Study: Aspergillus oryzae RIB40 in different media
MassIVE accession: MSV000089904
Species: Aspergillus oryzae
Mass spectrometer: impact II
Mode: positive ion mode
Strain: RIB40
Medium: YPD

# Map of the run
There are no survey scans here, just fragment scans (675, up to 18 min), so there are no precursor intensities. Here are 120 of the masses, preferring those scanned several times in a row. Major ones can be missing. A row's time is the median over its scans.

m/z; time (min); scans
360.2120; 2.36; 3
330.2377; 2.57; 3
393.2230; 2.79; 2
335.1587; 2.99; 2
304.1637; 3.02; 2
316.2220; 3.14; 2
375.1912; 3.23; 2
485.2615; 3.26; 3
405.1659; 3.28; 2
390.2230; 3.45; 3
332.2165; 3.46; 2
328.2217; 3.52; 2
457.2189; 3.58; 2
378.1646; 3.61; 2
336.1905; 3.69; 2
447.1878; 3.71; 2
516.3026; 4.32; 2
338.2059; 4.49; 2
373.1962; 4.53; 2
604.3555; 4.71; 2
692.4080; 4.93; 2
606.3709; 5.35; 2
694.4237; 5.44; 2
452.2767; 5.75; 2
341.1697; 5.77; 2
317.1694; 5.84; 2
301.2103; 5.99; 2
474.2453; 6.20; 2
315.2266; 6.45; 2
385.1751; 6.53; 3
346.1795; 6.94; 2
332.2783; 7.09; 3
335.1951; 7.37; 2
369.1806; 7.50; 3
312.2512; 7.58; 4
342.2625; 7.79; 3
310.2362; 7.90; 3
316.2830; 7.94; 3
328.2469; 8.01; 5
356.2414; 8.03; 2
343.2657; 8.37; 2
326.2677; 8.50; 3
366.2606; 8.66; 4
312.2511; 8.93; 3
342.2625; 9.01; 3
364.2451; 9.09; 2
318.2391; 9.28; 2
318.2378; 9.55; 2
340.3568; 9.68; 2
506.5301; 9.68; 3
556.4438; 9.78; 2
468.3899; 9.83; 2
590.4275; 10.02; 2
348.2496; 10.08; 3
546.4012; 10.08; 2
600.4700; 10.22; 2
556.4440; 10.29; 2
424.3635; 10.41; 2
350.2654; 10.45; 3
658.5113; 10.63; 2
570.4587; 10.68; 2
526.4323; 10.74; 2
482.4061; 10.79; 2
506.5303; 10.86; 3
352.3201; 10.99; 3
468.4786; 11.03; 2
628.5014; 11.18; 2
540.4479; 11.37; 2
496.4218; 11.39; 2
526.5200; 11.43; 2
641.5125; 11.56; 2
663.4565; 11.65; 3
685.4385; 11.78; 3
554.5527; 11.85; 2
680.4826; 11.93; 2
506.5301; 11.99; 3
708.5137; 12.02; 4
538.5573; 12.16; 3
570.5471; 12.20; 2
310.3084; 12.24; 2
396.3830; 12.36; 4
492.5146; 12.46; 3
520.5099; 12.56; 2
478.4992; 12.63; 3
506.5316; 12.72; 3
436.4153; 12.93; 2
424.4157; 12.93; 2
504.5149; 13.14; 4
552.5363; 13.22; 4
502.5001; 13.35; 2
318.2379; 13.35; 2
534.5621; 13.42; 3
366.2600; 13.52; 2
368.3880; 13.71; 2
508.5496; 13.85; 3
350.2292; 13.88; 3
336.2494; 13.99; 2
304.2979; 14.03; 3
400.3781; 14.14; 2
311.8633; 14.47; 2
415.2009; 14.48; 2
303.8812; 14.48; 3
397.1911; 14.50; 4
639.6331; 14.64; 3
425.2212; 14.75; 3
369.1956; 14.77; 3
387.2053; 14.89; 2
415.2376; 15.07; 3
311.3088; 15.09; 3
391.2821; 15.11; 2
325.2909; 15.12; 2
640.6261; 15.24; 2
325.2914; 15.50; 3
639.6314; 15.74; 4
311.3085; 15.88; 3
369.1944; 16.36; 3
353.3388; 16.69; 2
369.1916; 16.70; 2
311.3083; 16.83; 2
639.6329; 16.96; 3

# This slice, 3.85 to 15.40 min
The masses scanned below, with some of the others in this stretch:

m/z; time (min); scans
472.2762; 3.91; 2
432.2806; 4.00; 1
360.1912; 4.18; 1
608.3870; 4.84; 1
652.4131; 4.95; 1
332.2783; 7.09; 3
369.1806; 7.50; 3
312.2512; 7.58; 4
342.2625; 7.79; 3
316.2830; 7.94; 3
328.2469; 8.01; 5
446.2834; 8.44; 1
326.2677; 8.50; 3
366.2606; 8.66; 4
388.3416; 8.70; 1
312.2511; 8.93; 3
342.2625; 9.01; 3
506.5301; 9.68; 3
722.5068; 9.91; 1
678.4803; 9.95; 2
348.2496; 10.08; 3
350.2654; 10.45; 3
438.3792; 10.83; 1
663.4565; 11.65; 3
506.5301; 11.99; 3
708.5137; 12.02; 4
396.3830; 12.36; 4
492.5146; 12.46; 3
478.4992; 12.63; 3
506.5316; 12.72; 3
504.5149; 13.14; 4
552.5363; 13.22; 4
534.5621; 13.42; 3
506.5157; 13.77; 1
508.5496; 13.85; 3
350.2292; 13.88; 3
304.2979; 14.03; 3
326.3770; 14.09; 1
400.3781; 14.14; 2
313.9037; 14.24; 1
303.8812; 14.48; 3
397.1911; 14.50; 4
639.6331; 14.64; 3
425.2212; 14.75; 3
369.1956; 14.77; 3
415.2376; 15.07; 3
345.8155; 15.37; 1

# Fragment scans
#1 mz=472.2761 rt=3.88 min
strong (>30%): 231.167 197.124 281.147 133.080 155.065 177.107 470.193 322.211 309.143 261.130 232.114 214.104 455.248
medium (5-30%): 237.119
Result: Tentative composition C20H42NO11+. A better scan would help confirm this. Much of the strong signal is not assigned to this ion.

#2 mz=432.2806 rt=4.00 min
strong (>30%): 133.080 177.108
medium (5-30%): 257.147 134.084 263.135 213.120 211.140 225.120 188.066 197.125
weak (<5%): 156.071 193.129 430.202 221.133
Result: Tentative composition C18H42NO10+. A better scan would help confirm this. Much of the strong signal is not assigned to this ion.

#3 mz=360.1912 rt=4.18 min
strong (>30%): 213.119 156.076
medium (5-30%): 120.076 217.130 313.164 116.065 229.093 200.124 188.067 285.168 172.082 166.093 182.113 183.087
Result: Tentative composition C19H26N3O4+. Much of the strong signal is not assigned to this ion.

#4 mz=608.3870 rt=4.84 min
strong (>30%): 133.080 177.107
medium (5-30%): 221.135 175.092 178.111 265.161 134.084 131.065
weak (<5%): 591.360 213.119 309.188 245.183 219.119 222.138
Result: Composition C26H58NO14+; not identified further. A better scan would help confirm this. Much of the strong signal is not assigned to this ion.

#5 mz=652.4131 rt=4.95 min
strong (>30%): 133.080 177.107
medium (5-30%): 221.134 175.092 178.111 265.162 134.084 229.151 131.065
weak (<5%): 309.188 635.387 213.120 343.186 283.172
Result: Tentative composition C28H62NO15+. A better scan would help confirm this. Much of the strong signal is not assigned to this ion.

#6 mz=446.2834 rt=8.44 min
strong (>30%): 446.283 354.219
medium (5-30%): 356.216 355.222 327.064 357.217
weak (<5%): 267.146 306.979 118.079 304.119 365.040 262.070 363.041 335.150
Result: Tentative composition C27H41ClNO2+.
Annotated peaks:
354.219 = C20H33ClNO2+ loss of C7H8
446.283 = C27H41ClNO2+ (precursor)
Chance of each structure for C27H41ClNO2 [M]+:
Strepthonium A, CC(C)(C)CC(C)(C)c1ccc(OCCOCC[N+](C)(C)Cc2ccccc2)c(Cl)c1 (26%)
not listed (74%)

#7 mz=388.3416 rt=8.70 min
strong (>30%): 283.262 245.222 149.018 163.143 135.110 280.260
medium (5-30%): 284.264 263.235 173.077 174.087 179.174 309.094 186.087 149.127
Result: Tentative composition C22H46NO4+. Much of the strong signal is not assigned to this ion.

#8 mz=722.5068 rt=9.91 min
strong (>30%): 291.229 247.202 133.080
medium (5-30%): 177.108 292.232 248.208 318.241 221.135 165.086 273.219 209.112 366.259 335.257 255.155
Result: Composition C37H72NO12+; not identified further. Much of the strong signal is not assigned to this ion.

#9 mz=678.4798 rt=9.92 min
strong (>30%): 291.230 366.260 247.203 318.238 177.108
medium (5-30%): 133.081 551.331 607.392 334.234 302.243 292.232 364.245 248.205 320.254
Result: Tentative composition C35H68NO11+.

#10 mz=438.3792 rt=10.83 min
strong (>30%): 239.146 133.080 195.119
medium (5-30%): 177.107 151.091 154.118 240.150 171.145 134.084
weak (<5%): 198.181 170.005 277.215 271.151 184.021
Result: Tentative composition C23H52NO6+. A better scan would help confirm this. Much of the strong signal is not assigned to this ion.

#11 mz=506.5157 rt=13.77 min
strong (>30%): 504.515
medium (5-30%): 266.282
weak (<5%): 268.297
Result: Reads as inorganic or metal-containing ion.

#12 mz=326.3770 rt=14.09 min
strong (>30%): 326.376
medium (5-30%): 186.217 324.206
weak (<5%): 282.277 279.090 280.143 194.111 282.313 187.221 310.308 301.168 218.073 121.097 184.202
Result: Tentative composition C22H48N+.

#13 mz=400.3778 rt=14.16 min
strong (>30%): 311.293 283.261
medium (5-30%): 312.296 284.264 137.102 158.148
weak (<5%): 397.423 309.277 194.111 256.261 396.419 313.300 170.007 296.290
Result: Tentative composition C24H50NO3+.

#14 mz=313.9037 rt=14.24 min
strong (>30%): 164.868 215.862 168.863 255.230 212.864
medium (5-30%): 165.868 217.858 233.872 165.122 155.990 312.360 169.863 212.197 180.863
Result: Reads as inorganic or metal-containing ion.

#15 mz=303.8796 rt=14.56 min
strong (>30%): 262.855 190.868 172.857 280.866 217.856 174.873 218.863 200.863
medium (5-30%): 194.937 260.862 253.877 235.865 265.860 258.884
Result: Reads as inorganic or metal-containing ion.

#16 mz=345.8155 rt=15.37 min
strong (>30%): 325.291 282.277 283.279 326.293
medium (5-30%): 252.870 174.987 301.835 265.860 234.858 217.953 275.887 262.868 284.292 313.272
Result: Reads as inorganic or metal-containing ion.

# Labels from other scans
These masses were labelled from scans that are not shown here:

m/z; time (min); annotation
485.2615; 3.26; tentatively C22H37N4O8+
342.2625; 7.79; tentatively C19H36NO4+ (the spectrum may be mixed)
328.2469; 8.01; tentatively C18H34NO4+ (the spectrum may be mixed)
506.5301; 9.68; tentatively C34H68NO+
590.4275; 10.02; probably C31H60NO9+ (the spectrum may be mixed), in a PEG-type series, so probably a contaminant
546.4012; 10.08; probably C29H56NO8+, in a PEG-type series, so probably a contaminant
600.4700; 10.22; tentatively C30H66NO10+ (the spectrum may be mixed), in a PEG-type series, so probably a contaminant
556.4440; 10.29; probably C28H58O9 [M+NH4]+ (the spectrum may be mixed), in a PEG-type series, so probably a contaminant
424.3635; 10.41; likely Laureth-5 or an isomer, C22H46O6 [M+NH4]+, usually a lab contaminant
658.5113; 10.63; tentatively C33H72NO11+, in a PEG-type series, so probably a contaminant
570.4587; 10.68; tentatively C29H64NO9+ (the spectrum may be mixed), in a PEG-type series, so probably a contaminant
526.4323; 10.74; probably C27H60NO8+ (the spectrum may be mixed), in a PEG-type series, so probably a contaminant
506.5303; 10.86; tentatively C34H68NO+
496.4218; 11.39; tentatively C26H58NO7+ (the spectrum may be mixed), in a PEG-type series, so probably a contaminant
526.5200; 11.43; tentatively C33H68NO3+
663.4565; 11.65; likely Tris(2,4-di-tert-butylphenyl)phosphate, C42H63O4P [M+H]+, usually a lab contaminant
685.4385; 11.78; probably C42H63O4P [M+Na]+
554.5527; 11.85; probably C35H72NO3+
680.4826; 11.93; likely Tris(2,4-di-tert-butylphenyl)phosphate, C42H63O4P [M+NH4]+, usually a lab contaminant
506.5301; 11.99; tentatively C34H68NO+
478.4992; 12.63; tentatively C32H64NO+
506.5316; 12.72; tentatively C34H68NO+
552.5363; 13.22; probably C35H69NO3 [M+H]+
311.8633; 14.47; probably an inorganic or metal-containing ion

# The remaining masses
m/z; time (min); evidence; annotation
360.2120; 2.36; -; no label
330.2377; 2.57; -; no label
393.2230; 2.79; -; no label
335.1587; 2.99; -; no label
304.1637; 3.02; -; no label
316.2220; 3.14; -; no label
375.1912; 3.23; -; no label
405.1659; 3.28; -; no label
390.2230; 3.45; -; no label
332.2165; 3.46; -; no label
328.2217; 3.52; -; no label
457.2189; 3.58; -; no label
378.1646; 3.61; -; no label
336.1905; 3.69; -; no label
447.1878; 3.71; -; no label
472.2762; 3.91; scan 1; tentatively C20H42NO11+ (the spectrum may be mixed), in a PEG-type series, so probably a contaminant
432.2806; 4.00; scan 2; tentatively C18H42NO10+ (the spectrum may be mixed)
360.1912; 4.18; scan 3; tentatively C19H26N3O4+ (the spectrum may be mixed)
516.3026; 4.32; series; likely a PEG-type polymer or detergent, in a series 44.026 Da apart in neutral mass
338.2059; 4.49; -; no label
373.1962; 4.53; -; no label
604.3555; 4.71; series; likely a PEG-type polymer or detergent, in a series 44.026 Da apart in neutral mass
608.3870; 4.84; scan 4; probably C26H58NO14+ (the spectrum may be mixed)
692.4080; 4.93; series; likely a PEG-type polymer or detergent, in a series 44.026 Da apart in neutral mass
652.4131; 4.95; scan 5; tentatively C28H62NO15+ (the spectrum may be mixed)
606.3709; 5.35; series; likely a PEG-type polymer or detergent, in a series 44.026 Da apart in neutral mass
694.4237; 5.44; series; likely a PEG-type polymer or detergent, in a series 44.026 Da apart in neutral mass
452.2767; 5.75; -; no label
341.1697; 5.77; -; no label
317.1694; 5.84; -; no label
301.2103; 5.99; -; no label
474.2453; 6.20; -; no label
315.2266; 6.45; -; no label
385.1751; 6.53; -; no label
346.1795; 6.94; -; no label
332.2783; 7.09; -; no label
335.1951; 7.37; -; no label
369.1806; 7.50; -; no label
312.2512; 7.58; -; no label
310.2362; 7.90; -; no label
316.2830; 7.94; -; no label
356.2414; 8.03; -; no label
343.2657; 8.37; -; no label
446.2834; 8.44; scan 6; tentatively C27H41ClNO2+
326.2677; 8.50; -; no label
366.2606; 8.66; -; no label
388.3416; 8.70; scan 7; tentatively C22H46NO4+ (the spectrum may be mixed)
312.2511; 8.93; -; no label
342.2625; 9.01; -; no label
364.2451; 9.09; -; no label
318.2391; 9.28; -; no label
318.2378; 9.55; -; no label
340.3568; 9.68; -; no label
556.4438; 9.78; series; likely a PEG-type polymer or detergent, in a series 44.026 Da apart in neutral mass
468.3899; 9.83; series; likely a PEG-type polymer or detergent, in a series 44.026 Da apart in neutral mass
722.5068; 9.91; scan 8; probably C37H72NO12+ (the spectrum may be mixed), in a PEG-type series, so probably a contaminant
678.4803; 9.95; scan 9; tentatively C35H68NO11+, in a PEG-type series, so probably a contaminant
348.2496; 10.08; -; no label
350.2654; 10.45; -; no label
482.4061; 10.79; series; likely a PEG-type polymer or detergent, in a series 44.026 Da apart in neutral mass
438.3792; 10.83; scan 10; tentatively C23H52NO6+ (the spectrum may be mixed), in a PEG-type series, so probably a contaminant
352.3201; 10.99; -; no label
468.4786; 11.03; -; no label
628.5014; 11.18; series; likely a PEG-type polymer or detergent, in a series 44.026 Da apart in neutral mass
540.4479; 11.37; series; likely a PEG-type polymer or detergent, in a series 44.026 Da apart in neutral mass
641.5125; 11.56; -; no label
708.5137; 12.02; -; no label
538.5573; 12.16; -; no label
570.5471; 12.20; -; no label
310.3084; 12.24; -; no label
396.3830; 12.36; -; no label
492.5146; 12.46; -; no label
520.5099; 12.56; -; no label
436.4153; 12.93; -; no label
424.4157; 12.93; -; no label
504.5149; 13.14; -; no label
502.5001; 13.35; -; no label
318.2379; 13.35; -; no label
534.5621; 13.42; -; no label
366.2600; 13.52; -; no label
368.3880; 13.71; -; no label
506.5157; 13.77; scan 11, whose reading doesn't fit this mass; no label
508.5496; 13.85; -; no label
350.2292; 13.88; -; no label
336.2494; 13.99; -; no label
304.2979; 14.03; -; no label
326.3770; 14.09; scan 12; tentatively C22H48N+
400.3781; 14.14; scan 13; tentatively C24H50NO3+
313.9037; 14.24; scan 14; probably an inorganic or metal-containing ion
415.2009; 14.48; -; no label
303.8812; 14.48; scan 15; probably an inorganic or metal-containing ion
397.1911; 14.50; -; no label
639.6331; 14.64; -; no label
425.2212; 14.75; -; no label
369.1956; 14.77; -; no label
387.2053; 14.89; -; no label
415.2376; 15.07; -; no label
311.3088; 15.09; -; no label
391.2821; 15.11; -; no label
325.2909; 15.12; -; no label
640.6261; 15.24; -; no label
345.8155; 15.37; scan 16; probably an inorganic or metal-containing ion
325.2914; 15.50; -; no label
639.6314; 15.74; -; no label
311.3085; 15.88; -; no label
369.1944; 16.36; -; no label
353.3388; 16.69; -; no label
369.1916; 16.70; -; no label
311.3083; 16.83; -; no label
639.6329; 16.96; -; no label